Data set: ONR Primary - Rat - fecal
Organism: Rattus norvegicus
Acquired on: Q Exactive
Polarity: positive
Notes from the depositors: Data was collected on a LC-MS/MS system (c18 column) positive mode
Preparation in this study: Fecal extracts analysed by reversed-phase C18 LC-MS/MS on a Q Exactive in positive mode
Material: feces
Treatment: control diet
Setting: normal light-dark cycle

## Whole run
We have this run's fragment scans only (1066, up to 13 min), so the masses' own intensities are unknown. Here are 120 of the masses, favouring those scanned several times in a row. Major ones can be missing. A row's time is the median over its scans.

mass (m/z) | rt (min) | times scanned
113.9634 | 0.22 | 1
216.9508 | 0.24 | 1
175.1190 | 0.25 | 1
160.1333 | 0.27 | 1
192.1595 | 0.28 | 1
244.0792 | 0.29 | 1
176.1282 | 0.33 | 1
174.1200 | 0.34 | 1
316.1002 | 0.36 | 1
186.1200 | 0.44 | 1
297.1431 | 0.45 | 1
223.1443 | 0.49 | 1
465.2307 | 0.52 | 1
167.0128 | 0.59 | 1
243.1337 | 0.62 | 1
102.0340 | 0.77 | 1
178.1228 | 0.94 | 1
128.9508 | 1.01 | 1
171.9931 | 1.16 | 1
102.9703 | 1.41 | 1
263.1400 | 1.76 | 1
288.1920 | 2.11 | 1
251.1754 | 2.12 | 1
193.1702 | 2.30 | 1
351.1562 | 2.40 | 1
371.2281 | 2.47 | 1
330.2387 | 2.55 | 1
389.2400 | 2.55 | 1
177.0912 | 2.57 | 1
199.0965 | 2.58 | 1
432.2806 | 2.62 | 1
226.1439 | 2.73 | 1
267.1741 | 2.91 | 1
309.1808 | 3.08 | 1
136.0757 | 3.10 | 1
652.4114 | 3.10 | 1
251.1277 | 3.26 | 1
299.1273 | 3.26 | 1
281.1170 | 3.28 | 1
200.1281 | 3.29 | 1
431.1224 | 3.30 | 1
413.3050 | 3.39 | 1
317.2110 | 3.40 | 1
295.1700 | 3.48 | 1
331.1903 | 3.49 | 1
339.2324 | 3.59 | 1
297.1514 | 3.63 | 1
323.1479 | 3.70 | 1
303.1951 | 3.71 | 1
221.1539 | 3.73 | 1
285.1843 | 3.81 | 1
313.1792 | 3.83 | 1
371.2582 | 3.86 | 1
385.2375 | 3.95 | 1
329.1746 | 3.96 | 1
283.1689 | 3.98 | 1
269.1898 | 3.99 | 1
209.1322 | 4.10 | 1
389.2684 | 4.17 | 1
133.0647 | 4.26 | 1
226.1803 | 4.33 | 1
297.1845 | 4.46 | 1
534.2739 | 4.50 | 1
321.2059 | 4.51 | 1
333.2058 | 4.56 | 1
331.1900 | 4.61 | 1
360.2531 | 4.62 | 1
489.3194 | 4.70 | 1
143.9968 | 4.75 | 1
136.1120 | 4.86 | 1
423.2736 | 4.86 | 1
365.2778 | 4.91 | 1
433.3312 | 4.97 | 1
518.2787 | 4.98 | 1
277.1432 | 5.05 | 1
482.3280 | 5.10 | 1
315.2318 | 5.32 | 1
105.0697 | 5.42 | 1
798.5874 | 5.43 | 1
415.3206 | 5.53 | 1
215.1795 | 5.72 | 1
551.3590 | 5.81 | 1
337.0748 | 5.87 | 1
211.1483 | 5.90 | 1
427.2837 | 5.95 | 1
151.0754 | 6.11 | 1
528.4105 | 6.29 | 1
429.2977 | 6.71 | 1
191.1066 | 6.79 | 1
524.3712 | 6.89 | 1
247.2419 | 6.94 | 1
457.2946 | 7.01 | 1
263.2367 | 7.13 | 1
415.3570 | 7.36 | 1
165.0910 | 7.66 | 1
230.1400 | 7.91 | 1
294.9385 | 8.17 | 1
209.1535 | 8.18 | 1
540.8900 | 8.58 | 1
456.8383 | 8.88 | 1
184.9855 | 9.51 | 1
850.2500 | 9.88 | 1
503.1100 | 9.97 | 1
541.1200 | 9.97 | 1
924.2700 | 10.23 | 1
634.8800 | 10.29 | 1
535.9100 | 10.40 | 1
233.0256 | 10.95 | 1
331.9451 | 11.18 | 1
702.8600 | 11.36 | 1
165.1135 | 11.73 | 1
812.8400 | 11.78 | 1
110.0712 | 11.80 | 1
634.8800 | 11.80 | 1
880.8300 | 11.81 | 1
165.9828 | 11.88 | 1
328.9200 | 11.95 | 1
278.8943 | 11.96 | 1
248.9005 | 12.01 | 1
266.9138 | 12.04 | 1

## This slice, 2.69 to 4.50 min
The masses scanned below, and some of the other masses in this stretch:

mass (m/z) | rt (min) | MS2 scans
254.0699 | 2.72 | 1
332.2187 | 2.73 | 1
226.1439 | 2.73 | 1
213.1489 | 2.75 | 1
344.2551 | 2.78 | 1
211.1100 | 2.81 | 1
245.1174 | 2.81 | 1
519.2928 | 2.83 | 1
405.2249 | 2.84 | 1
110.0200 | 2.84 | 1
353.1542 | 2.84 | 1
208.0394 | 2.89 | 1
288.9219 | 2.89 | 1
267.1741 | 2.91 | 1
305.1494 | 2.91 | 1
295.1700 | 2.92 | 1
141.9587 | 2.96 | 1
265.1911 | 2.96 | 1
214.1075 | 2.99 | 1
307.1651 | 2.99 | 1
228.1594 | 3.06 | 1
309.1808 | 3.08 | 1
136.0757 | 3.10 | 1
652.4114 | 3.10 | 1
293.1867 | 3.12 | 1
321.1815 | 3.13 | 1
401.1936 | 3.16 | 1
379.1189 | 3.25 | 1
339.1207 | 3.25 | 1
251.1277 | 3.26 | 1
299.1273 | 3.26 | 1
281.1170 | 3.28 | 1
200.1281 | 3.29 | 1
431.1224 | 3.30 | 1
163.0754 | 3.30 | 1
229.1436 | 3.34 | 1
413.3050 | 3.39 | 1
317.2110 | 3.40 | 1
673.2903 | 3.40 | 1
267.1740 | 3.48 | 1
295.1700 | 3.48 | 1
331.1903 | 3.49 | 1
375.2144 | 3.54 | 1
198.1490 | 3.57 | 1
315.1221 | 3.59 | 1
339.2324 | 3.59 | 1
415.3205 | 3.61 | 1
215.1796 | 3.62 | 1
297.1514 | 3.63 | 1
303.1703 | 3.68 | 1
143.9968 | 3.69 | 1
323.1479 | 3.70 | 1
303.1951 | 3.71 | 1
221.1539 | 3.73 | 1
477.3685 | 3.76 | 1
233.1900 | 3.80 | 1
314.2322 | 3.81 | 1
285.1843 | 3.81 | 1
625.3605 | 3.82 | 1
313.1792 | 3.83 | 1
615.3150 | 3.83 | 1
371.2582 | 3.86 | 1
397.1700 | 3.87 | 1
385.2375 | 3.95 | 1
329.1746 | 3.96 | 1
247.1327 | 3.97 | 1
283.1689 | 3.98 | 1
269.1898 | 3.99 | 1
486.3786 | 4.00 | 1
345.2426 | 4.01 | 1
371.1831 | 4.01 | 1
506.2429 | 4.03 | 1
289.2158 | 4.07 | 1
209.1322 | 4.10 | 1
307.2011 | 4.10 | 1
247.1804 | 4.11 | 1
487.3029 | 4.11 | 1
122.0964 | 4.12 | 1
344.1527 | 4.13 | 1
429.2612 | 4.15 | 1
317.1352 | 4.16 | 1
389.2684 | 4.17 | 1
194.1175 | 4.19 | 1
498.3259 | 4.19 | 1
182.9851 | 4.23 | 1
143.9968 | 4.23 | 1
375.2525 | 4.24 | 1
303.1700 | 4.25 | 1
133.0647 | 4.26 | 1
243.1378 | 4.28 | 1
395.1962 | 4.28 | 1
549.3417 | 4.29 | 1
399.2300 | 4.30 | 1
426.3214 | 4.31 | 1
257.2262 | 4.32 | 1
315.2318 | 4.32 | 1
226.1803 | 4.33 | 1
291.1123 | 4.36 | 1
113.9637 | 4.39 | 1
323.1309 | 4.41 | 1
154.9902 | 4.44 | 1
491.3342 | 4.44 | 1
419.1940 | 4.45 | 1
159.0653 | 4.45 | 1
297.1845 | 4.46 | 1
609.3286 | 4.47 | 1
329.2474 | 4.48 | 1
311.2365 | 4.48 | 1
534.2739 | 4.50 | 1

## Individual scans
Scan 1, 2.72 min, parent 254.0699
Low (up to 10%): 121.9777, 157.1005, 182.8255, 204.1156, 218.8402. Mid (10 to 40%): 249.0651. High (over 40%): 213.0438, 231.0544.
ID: Likely metal adduct ion.

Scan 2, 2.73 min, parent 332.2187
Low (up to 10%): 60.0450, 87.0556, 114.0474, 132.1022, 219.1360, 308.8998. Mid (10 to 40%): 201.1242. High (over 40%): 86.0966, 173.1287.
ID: Likely formula C15H29N3O5 ([M+H]+, ion C15H30N3O5+). Class: Carboxylic acids and derivatives.
Peak formulas, by exact mass:
m/z 60.0450 C2H6NO+
m/z 86.0966 C5H12N+
m/z 87.0556 C3H7N2O+
m/z 132.1022 C6H14NO2+
m/z 173.1287 C8H17N2O2+ loss of C7H13NO3
m/z 201.1242 C9H17N2O3+ loss of C6H13NO2
Chance of each structure for C15H29N3O5 [M+H]+:
Ser-Ile-Ile, CCC(C)C(NC(=O)C(NC(=O)C(N)CO)C(C)CC)C(=O)O, p=0.16
Ser-Ile-Leu, CCC(C)C(NC(=O)C(N)CO)C(=O)NC(CC(C)C)C(=O)O, p=0.10
Ser-Leu-Leu, CC(C)CC(NC(=O)C(CC(C)C)NC(=O)C(N)CO)C(=O)O, p=0.04
Ser-Leu-Ile, CCC(C)C(NC(=O)C(CC(C)C)NC(=O)C(N)CO)C(=O)O, p=0.04
something else, p=0.66

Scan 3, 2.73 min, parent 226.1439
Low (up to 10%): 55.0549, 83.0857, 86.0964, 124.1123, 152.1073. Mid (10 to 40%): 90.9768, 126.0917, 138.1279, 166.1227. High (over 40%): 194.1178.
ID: Likely formula C12H19NO3 ([M+H]+, ion C12H20NO3+).
Peak formulas, by exact mass:
m/z 55.0549 C4H7+ loss of C8H13NO3
m/z 83.0857 C6H11+ loss of C6H9NO3
m/z 86.0964 C5H12N+ loss of C7H8O3
m/z 124.1123 C8H14N+ loss of C4H6O3
m/z 126.0917 C7H12NO+ loss of C5H8O2
m/z 138.1279 C9H16N+ loss of C3H4O3
m/z 152.1073 C9H14NO+ loss of C3H6O2
m/z 166.1227 C10H16NO+ loss of C2H4O2
m/z 194.1178 C11H16NO2+ loss of CH4O

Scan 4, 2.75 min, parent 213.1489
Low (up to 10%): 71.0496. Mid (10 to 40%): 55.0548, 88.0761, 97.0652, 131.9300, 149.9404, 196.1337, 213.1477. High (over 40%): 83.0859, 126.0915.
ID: Ion formula C12H21O3+; adduct and structure open. This scan alone may not settle the call. Some main peaks are unassigned, so the spectrum may be mixed.

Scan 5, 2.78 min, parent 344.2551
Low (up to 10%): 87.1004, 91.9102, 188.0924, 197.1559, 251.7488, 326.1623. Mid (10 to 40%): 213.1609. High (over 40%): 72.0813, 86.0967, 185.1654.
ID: Likely formula C17H33N3O4 ([M+H]+, ion C17H34N3O4+). Class: Polypeptides.
Peak formulas, by exact mass:
m/z 72.0813 C4H10N+
m/z 86.0967 C5H12N+
m/z 185.1654 C10H21N2O+ loss of C7H13NO3
m/z 188.0924 C8H14NO4+ loss of C9H20N2
m/z 213.1609 C11H21N2O2+ loss of C6H13NO2
Chance of each structure for C17H33N3O4 [M+H]+:
Val-Ile-Ile, CCC(C)C(NC(=O)C(NC(=O)C(N)C(C)C)C(C)CC)C(=O)O, p=0.06
Val-Ile-Leu, CCC(C)C(NC(=O)C(N)C(C)C)C(=O)NC(CC(C)C)C(=O)O, p=0.04
Val-Leu-Ile, CCC(C)C(NC(=O)C(CC(C)C)NC(=O)C(N)C(C)C)C(=O)O, p=0.03
something else, p=0.87

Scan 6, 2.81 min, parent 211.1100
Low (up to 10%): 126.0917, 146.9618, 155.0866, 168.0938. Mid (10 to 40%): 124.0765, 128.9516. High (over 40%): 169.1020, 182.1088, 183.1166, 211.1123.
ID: Small ions: 169.1020 C13H13+, 126.0917 C7H12NO+, 124.0765 C7H10NO+.

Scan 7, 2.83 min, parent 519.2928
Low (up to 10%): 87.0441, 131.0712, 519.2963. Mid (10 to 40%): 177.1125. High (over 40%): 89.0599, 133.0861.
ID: Small ions: 133.0861 C6H13O3+, 89.0599 C4H9O2+, 87.0441 C4H7O2+. Candidate ion formulas, none certain: C27H44NaO8+, score 0.56. If right, neutral C27H44O8, [M+Na]+.

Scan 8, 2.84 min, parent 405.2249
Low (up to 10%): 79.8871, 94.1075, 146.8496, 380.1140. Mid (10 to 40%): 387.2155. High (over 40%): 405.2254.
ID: Likely formula C21H34O6 ([M+Na]+, ion C21H34NaO6+).
Peak formulas, by exact mass:
m/z 387.2155 C21H32NaO5+ loss of H2O
m/z 405.2254 C21H34NaO6+ (precursor)
Chance of each structure for C21H34O6 [M+Na]+:
Stemphyloxin I, CCC(CO)C1C(C)(O)C(=O)C2CC(C)(O)CC(C)C2C1(C)C(=O)C=CO, p=0.35
Bicycloalternarene B, CC(=CCCC(C)(O)C1CC2=C(CCC(O)C2=O)O1)CCC(O)C(C)(C)O, p=0.07
Bicycloalternarene A, CC(C)=CCCC(C)(O)C(O)CCC(C)(O)C1CC2=C(CCC(O)C2=O)O1, p=0.06
something else, p=0.52

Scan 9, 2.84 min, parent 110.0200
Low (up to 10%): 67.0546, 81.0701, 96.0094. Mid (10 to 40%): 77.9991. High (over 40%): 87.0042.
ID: Likely inorganic or metal-containing ion. This scan alone may not settle the call.

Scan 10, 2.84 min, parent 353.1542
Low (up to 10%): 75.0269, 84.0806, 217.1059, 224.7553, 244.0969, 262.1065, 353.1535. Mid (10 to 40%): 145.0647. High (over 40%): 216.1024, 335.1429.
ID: Precursor loses H2O to 335.1429. Small ions: 84.0806 C5H10N+. Candidate ion formulas, none certain: C17H25N2O4S+, score 0.13.

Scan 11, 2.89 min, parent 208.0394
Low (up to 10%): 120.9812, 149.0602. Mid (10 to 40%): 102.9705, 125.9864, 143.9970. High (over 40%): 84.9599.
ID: Probably not a sample metabolite as such: calcium adduct ion, CaC7H10N3O2+.

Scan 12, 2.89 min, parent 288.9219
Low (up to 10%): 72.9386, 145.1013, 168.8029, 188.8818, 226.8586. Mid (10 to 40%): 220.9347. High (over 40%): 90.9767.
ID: Likely inorganic or metal-containing ion.

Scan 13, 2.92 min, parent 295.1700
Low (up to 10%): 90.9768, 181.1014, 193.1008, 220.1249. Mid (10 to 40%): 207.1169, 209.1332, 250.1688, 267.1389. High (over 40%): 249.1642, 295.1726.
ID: Precursor loses C2H4 to 267.1389, CH2O2 to 249.1642. Candidate ion formulas, none certain: C20H23O2+, score 0.82. If C20H23O2+: fragments: 267.1389 C18H19O2+, 249.1642 C19H21+, 209.1332 C16H17+, 207.1169 C16H15+, 193.1008 C15H13+, 181.1014 C14H13+.

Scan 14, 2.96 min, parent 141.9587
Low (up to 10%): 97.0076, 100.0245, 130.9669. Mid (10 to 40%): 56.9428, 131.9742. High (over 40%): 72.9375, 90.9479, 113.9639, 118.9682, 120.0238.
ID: Likely inorganic or metal-containing ion.

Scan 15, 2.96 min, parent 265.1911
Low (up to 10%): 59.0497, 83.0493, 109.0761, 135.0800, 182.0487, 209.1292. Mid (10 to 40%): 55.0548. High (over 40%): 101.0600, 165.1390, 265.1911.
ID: Best ion formula, uncertain: C15H25N2O2+.
Peak formulas, by exact mass:
m/z 55.0548 C4H7+
m/z 59.0497 C3H7O+
m/z 83.0493 C5H7O+ loss of C10H18N2O
m/z 101.0600 C5H9O2+ loss of C10H16N2
m/z 109.0761 C6H9N2+ loss of C9H16O2
m/z 135.0800 C9H11O+ loss of C6H14N2O
m/z 165.1390 C10H17N2+ loss of C5H8O2
m/z 209.1292 C11H17N2O2+ loss of C4H8
m/z 265.1911 C15H25N2O2+ (precursor)

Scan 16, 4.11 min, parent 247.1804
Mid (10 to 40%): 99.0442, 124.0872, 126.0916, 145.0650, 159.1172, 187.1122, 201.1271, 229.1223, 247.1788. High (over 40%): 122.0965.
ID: Ion formula C15H23N2O+; adduct and structure open. This scan alone may not settle the call.
Peak formulas, by exact mass:
m/z 122.0965 C8H12N+ loss of C7H11NO
m/z 126.0916 C7H12NO+ loss of C8H11N
m/z 145.0650 C10H9O+ loss of C5H14N2
m/z 159.1172 C12H15+ loss of C3H8N2O
m/z 187.1122 C13H15O+ loss of C2H8N2
m/z 201.1271 C14H17O+ loss of CH6N2
m/z 247.1788 C15H23N2O+ (precursor)

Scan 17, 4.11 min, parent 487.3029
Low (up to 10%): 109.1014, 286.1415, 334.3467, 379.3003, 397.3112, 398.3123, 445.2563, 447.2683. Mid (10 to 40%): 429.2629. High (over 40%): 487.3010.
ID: Best ion formula, uncertain: C27H44NaO6+.
Peak formulas, by exact mass:
m/z 109.1014 C8H13+
m/z 286.1415 C14H22O6+•
m/z 445.2563 C24H38NaO6+ loss of C3H6
m/z 487.3010 C27H44NaO6+ (precursor)

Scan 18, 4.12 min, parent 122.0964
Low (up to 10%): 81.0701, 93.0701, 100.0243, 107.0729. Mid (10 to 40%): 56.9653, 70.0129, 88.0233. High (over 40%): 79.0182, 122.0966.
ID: Ion formula C8H12N+; adduct and structure open. This scan alone may not settle the call. Some main peaks are unassigned, so the spectrum may be mixed.

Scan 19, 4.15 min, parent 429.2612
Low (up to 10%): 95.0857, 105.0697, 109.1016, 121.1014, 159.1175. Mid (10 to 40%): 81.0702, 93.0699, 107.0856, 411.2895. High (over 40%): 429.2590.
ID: Small ions: 159.1175 C12H15+, 121.1014 C9H13+, 109.1016 C8H13+, 107.0856 C8H11+, 105.0697 C8H9+, 95.0857 C7H11+, 93.0699 C7H9+, 81.0702 C6H9+.

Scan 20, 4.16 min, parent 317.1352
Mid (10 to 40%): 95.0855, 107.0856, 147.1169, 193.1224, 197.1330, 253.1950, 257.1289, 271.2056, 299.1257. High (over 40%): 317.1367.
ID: Likely formula C16H22O5 ([M+Na]+, ion C16H22NaO5+).
Peak formulas, by exact mass:
m/z 95.0855 C7H11+
m/z 107.0856 C8H11+
m/z 147.1169 C11H15+ loss of C5H7NaO5
m/z 193.1224 C12H17O2+ loss of C4H5NaO3
m/z 197.1330 C15H17+
m/z 299.1257 C16H20NaO4+ loss of H2O
m/z 317.1367 C16H22NaO5+ (precursor)

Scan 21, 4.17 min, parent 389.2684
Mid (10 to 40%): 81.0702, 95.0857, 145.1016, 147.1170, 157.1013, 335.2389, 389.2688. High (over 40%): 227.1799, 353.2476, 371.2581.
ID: Likely formula C24H40O6 ([M+H-2H2O]+, ion C24H37O4+). Class: Steroids and steroid derivatives.
Peak formulas, by exact mass:
m/z 81.0702 C6H9+
m/z 95.0857 C7H11+
m/z 145.1016 C11H13+
m/z 147.1170 C11H15+
m/z 157.1013 C12H13+
m/z 227.1799 C17H23+ loss of C7H14O4
m/z 353.2476 C24H33O2+ loss of 2 H2O
m/z 371.2581 C24H35O3+ loss of H2O
m/z 389.2688 C24H37O4+ (precursor)
Chance of each structure:
3beta,7alpha,12alpha-Trihydroxychol-5-en-24-oic Acid, CC(CCC(=O)O)C1CCC2C3C(O)C=C4CC(O)CCC4(C)C3CC(O)C12C as [M+H-H2O]+, p=0.11
CC(CCC(=O)O)C1CCC2C3C(O)C(O)C4CC(O)CCC4(C)C3CC(O)C12C as [M+H-2H2O]+, p=0.05
CC(CCC(=O)O)C1CCC2C3C(=O)C(O)C4CC(O)CCC4(C)C3CCC12C as [M+H-H2O]+, p=0.04
something else, p=0.80

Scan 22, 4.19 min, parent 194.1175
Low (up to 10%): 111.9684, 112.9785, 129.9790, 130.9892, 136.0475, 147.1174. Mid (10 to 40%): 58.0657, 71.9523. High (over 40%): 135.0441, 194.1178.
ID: Likely formula C11H16NO2 ([M]+, ion C11H16NO2+).
Peak formulas, by exact mass:
m/z 58.0657 C3H8N+ loss of C8H8O2
m/z 135.0441 C8H7O2+ loss of C3H9N
m/z 194.1178 C11H16NO2+ (precursor)
Chance of each structure for C11H16NO2 [M]+:
(4-carboxyphenyl)methyl-trimethylazanium, C[N+](C)(C)Cc1ccc(C(=O)O)cc1, p=0.48
(3-carboxyphenyl)methyl-trimethylazanium, C[N+](C)(C)Cc1cccc(C(=O)O)c1, p=0.03
something else, p=0.49

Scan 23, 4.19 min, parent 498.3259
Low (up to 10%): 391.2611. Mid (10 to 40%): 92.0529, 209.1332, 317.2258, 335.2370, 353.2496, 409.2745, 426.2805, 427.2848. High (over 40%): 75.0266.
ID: Likely formula C27H47NO5S ([M+H]+, ion C27H48NO5S+). Class: Steroids and steroid derivatives. This scan alone may not settle the call.
Peak formulas, by exact mass:
m/z 75.0266 C3H7S+
m/z 92.0529 C3H10NS+
m/z 209.1332 C16H17+
m/z 317.2258 C24H29+
m/z 335.2370 C24H31O+
m/z 426.2805 C24H42O4S+•
Chance of each structure for C27H47NO5S [M+H]+:
CSCCNC(=O)CCC(C)C1CCC2C3C(O)C(O)C4CC(O)CCC4(C)C3CC(O)C12C (in silico), p=0.13
CSCCNC(=O)CCC(C)C1C(O)CC2C3C(O)CC4CC(O)CCC4(C)C3CC(O)C21C (in silico), p=0.03
CSCCNC(=O)CCC(C)C1CCC2C3C(O)CC4(O)CC(O)CCC4(C)C3CC(O)C12C (in silico), p=0.03
something else, p=0.81

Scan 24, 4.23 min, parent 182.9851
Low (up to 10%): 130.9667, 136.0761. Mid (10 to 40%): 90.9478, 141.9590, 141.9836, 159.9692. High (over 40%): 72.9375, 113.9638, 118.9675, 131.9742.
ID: Likely inorganic or metal-containing ion.

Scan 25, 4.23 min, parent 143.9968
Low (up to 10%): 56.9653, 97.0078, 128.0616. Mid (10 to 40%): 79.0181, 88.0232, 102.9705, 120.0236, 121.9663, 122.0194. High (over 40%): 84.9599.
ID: Likely inorganic or metal-containing ion. This scan alone may not settle the call.

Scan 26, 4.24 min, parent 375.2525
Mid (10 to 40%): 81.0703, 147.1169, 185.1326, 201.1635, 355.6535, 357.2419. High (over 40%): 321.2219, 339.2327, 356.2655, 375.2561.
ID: Likely formula C23H34O4 ([M+H]+, ion C23H35O4+). Class: Steroids and steroid derivatives.
Peak formulas, by exact mass:
m/z 81.0703 C6H9+
m/z 147.1169 C11H15+
m/z 185.1326 C14H17+ loss of C9H18O4
m/z 201.1635 C15H21+ loss of C8H14O4
m/z 321.2219 C23H29O+ loss of 3 H2O
m/z 339.2327 C23H31O2+ loss of 2 H2O
m/z 357.2419 C23H33O3+ loss of H2O
m/z 375.2561 C23H35O4+ (precursor)
Chance of each structure for C23H34O4 [M+H]+:
Rostafuroxin, CC12CCC(O)CC1CCC1C2CCC2(C)C(O)(c3ccoc3)CCC12O, p=0.32
CC12CCC(O)CC1CCC1C2CCC2(C)C(c3ccoc3)C(O)CC12O, p=0.07
CC12CCCC1C1C(=O)C(O)C3CC(=CCCC(=O)O)CCC3(C)C1CC2, p=0.07
CC12CCC(O)CC1CCC1C2CCC2(C)C(C3=CCOC3=O)CCC12O, p=0.06
CC12CCC(O)CC1CCC1C2CCC2(C)C1CC(O)C2C1=CC(=O)OC1, p=0.03
something else, p=0.45

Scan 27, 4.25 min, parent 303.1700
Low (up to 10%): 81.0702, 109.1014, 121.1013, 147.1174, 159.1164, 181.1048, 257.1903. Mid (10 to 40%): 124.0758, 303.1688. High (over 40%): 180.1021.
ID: Best ion formula, uncertain: C17H23N2O3+.
Peak formulas, by exact mass:
m/z 124.0758 C7H10NO+ loss of C10H13NO2
m/z 180.1021 C10H14NO2+ loss of C7H9NO
m/z 303.1688 C17H23N2O3+ (precursor)

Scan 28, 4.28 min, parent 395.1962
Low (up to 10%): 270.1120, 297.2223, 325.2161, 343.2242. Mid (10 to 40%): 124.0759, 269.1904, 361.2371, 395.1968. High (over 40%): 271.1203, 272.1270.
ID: Best ion formula, uncertain: C23H27N2O4+. This scan alone may not settle the call.
Peak formulas, by exact mass:
m/z 124.0759 C7H10NO+
m/z 269.1904 C19H25O+ loss of C4H2N2O3
m/z 270.1120 C16H16NO3+ loss of C7H11NO
m/z 271.1203 C16H17NO3+•
m/z 395.1968 C23H27N2O4+ (precursor)

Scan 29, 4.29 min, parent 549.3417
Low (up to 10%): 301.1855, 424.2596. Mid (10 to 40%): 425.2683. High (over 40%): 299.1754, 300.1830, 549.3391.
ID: Best ion formula, uncertain: C32H45N4O4+. This scan alone may not settle the call.
Peak formulas, by exact mass:
m/z 299.1754 C18H23N2O2+
m/z 300.1830 C18H24N2O2+•
m/z 424.2596 C25H34N3O3+ loss of C7H11NO
m/z 425.2683 C27H37O4+ loss of C5H8N4
m/z 549.3391 C32H45N4O4+ (precursor)

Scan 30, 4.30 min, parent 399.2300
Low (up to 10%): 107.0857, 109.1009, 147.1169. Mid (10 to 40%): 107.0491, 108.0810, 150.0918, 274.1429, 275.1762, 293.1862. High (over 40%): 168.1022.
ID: Likely formula C23H30N2O4 ([M+H]+, ion C23H31N2O4+).
Peak formulas, by exact mass:
m/z 107.0491 C7H7O+
m/z 107.0857 C8H11+
m/z 108.0810 C7H10N+
m/z 109.1009 C8H13+
m/z 147.1169 C11H15+
m/z 150.0918 C9H12NO+
m/z 168.1022 C9H14NO2+
m/z 275.1762 C16H23N2O2+ loss of C7H8O2
m/z 293.1862 C16H25N2O3+ loss of C7H6O

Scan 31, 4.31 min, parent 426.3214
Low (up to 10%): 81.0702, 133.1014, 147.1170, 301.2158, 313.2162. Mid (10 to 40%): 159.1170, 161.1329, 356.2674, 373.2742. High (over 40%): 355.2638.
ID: Likely Muricholic acid, CC(CCC(=O)O)C1CCC2C3C(O)C(O)C4CC(O)CCC4(C)C3CCC12C (C24H40O5, [M+NH4]+). Class: Steroids and steroid derivatives.
Peak formulas, by exact mass:
m/z 81.0702 C6H9+
m/z 133.1014 C10H13+
m/z 147.1170 C11H15+
m/z 159.1170 C12H15+
m/z 161.1329 C12H17+
m/z 313.2162 C21H29O2+
m/z 355.2638 C24H35O2+
m/z 373.2742 C24H37O3+ loss of 2 H2O + NH3
Chance of each structure for C24H40O5 [M+NH4]+:
Muricholic acid, CC(CCC(=O)O)C1CCC2C3C(O)C(O)C4CC(O)CCC4(C)C3CCC12C, p=0.72
CC(CCC(=O)O)C1CCC2C3C(O)CC4CC(O)CCC4(C)C3C(O)CC12C, p=0.05
something else, p=0.23

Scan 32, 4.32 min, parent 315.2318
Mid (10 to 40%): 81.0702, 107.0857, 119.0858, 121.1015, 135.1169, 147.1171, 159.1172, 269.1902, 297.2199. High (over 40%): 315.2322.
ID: Ion formula C21H31O2+; adduct and structure open. Class: Steroids and steroid derivatives.
Peak formulas, by exact mass:
m/z 81.0702 C6H9+
m/z 107.0857 C8H11+
m/z 119.0858 C9H11+ loss of C12H20O2
m/z 121.1015 C9H13+ loss of C12H18O2
m/z 135.1169 C10H15+ loss of C11H16O2
m/z 147.1171 C11H15+ loss of C10H16O2
m/z 159.1172 C12H15+ loss of C9H16O2
m/z 269.1902 C19H25O+ loss of C2H6O
m/z 315.2322 C21H31O2+ (precursor)
Chance of each structure:
7-Dehydropregnenolone, CC(=O)C1CCC2C3=CC=C4CC(O)CCC4(C)C3CCC12C as [M+H]+, p=0.23
Alfaxalone, CC(=O)C1CCC2C3CCC4CC(O)CCC4(C)C3C(=O)CC12C as [M+H-H2O]+, p=0.14
7alpha-hydroxypregnenolone, CC(=O)C1CCC2C3C(O)C=C4CC(O)CCC4(C)C3CCC12C as [M+H-H2O]+, p=0.03
something else, p=0.60

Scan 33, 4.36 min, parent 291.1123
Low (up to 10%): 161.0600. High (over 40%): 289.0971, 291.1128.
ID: Best ion formula, uncertain: C18H15N2O2+. This scan alone may not settle the call.

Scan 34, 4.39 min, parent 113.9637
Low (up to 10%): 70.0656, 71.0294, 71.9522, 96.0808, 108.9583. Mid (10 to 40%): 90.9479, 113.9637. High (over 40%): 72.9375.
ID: Probably not a sample metabolite as such: iron adduct ion, FeC2H4NO+.

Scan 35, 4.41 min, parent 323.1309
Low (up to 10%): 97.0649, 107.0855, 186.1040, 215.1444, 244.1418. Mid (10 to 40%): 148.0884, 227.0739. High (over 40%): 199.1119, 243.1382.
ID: Candidate ion formulas, none certain: C17H23O4S+, score 0.77. If C17H23O4S+: fragments: 243.1382 C16H19O2+, 227.0739 C11H15O3S+, 199.1119 C14H15O+, 107.0855 C8H11+.

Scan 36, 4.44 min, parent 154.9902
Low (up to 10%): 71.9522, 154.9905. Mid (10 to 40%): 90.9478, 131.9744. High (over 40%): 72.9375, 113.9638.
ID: Likely inorganic or metal-containing ion.

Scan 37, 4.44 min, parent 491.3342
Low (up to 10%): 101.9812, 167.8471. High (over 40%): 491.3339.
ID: Best ion formula, uncertain: C27H48NaO6+. This ion alone may not settle the call.

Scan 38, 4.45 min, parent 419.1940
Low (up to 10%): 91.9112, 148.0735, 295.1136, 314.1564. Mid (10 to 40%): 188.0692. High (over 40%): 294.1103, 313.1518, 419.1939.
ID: Best ion formula, uncertain: C23H28N2NaO4+.
Peak formulas, by exact mass:
m/z 148.0735 C7H11NNaO+
m/z 188.0692 C9H11NNaO2+
m/z 294.1103 C16H17NNaO3+ loss of C7H11NO
m/z 313.1518 C16H22N2NaO3+ loss of C7H6O
m/z 419.1939 C23H28N2NaO4+ (precursor)

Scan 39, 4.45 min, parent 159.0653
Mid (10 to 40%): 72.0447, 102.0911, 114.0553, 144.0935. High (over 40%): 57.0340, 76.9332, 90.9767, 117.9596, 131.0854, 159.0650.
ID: Best ion formula, uncertain: C7H11O4+. This scan alone may not settle the call.

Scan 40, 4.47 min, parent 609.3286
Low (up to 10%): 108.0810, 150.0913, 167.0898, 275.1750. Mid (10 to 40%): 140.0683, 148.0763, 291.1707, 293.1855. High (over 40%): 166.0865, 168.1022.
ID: Likely formula C33H44N4O7 ([M+H]+, ion C33H45N4O7+). Class: Tetrapyrroles and derivatives.
Peak formulas, by exact mass:
m/z 108.0810 C7H10N+
m/z 148.0763 C9H10NO+
m/z 150.0913 C9H12NO+
m/z 166.0865 C9H12NO2+
m/z 168.1022 C9H14NO2+
m/z 275.1750 C16H23N2O2+
m/z 291.1707 C16H23N2O3+
m/z 293.1855 C16H25N2O3+
Chance of each structure for C33H44N4O7 [M+H]+:
CCC1=C(C)C(Cc2[nH]c(Cc3[nH]c(CC4NC(=O)C(C)=C4CCO)c(C)c3CCC(=O)O)c(CCC(=O)O)c2C)NC1=O, p=0.10
something else, p=0.90

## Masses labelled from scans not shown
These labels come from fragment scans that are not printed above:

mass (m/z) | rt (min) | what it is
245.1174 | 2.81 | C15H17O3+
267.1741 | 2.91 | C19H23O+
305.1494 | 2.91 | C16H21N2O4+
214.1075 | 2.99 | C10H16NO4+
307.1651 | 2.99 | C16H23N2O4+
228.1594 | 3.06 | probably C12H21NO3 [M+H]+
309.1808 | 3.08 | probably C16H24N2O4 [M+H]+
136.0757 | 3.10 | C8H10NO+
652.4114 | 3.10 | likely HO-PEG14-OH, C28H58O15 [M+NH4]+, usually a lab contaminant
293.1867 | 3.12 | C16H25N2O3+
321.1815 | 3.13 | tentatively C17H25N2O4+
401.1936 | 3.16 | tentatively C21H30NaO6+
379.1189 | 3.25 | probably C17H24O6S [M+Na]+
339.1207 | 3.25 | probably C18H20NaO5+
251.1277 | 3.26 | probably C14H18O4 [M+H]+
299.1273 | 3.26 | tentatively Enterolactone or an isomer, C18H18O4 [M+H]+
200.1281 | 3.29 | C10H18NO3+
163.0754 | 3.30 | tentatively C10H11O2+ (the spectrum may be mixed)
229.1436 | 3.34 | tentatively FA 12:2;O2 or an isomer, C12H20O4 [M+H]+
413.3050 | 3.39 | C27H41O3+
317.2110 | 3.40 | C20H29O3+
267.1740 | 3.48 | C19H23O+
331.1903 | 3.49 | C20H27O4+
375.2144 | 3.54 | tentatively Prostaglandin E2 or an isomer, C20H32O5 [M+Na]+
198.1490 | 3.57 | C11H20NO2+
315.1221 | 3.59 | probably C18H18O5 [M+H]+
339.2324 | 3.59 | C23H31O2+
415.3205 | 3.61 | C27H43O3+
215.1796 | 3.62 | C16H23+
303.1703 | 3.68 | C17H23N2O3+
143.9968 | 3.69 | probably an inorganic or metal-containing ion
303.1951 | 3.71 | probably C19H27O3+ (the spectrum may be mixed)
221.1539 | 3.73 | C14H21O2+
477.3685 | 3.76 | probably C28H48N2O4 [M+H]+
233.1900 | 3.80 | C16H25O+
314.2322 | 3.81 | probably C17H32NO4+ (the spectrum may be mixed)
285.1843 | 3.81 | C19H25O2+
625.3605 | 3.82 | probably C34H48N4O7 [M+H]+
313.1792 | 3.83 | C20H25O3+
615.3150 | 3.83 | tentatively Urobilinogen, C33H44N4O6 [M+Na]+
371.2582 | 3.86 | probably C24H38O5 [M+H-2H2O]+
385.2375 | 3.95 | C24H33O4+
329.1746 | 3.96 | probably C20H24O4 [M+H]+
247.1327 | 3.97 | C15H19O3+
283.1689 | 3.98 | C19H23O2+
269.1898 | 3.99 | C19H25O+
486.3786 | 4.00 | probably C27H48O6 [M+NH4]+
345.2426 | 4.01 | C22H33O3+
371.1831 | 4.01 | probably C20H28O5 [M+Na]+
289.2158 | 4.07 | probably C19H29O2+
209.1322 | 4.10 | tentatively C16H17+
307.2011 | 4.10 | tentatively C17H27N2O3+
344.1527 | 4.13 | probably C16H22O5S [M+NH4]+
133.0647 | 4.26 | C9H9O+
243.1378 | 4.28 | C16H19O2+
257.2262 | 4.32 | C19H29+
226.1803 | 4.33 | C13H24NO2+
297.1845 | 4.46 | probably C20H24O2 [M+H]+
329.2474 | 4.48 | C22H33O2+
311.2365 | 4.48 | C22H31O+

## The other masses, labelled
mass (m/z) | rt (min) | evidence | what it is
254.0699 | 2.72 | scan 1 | probably a metal adduct ion
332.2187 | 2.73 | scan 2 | probably C15H29N3O5 [M+H]+
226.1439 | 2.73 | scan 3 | probably C12H19NO3 [M+H]+
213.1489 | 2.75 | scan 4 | probably C12H21O3+ (the spectrum may be mixed)
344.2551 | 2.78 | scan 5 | probably C17H33N3O4 [M+H]+
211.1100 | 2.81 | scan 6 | unknown
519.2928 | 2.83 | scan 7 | unknown
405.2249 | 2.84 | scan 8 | probably C21H34O6 [M+Na]+
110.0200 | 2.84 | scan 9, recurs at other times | probably an inorganic or metal-containing ion (perhaps background, or a peak's tail)
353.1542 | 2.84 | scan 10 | unknown
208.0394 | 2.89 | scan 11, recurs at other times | probably a calcium adduct ion (perhaps background, or a peak's tail)
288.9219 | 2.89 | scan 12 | probably an inorganic or metal-containing ion
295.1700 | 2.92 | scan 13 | unknown
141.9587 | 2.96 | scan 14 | probably an inorganic or metal-containing ion
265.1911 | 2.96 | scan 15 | tentatively C15H25N2O2+
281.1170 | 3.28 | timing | probably [M+H-H2O]+ of the molecule that gives 299.1273 (tentatively Enterolactone or an isomer)
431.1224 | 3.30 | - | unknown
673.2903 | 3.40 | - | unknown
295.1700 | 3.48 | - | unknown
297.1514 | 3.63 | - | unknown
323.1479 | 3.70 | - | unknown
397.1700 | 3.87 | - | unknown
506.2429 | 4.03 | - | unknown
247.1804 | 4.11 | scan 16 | probably C15H23N2O+
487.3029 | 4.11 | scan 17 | tentatively C27H44NaO6+
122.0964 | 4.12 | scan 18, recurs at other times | probably C8H12N+ (the spectrum may be mixed) (perhaps background, or a peak's tail)
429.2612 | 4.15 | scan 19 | unknown
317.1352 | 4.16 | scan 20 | probably C16H22O5 [M+Na]+
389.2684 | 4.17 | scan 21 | probably C24H40O6 [M+H-2H2O]+
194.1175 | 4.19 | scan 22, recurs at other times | probably C11H16NO2 [M]+ (perhaps background, or a peak's tail)
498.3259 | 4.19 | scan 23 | probably C27H47NO5S [M+H]+
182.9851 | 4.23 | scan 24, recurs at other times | probably an inorganic or metal-containing ion (perhaps background, or a peak's tail)
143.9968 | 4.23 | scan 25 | probably an inorganic or metal-containing ion
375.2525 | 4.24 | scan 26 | probably C23H34O4 [M+H]+
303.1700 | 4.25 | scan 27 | tentatively C17H23N2O3+
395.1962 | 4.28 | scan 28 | tentatively C23H27N2O4+
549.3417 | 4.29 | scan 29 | tentatively C32H45N4O4+
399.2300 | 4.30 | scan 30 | probably C23H30N2O4 [M+H]+
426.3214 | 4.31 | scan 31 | likely Muricholic acid, C24H40O5 [M+NH4]+
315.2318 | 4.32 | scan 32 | C21H31O2+
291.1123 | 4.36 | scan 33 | tentatively C18H15N2O2+
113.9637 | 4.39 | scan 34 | probably an iron adduct ion
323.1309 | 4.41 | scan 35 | unknown
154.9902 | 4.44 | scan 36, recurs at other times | probably an inorganic or metal-containing ion (perhaps background, or a peak's tail)
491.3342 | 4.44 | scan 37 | tentatively C27H48NaO6+
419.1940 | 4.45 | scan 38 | tentatively C23H28N2NaO4+
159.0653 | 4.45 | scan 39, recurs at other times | tentatively C7H11O4+ (perhaps background, or a peak's tail)
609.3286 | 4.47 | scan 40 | probably C33H44N4O7 [M+H]+
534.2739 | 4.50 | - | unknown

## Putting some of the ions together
- At 3.26 min, 2 masses probably come from one molecule, tentatively Enterolactone or an isomer (C18H18O4): 299.1273 [M+H]+ and 281.1170 [M+H-H2O]+.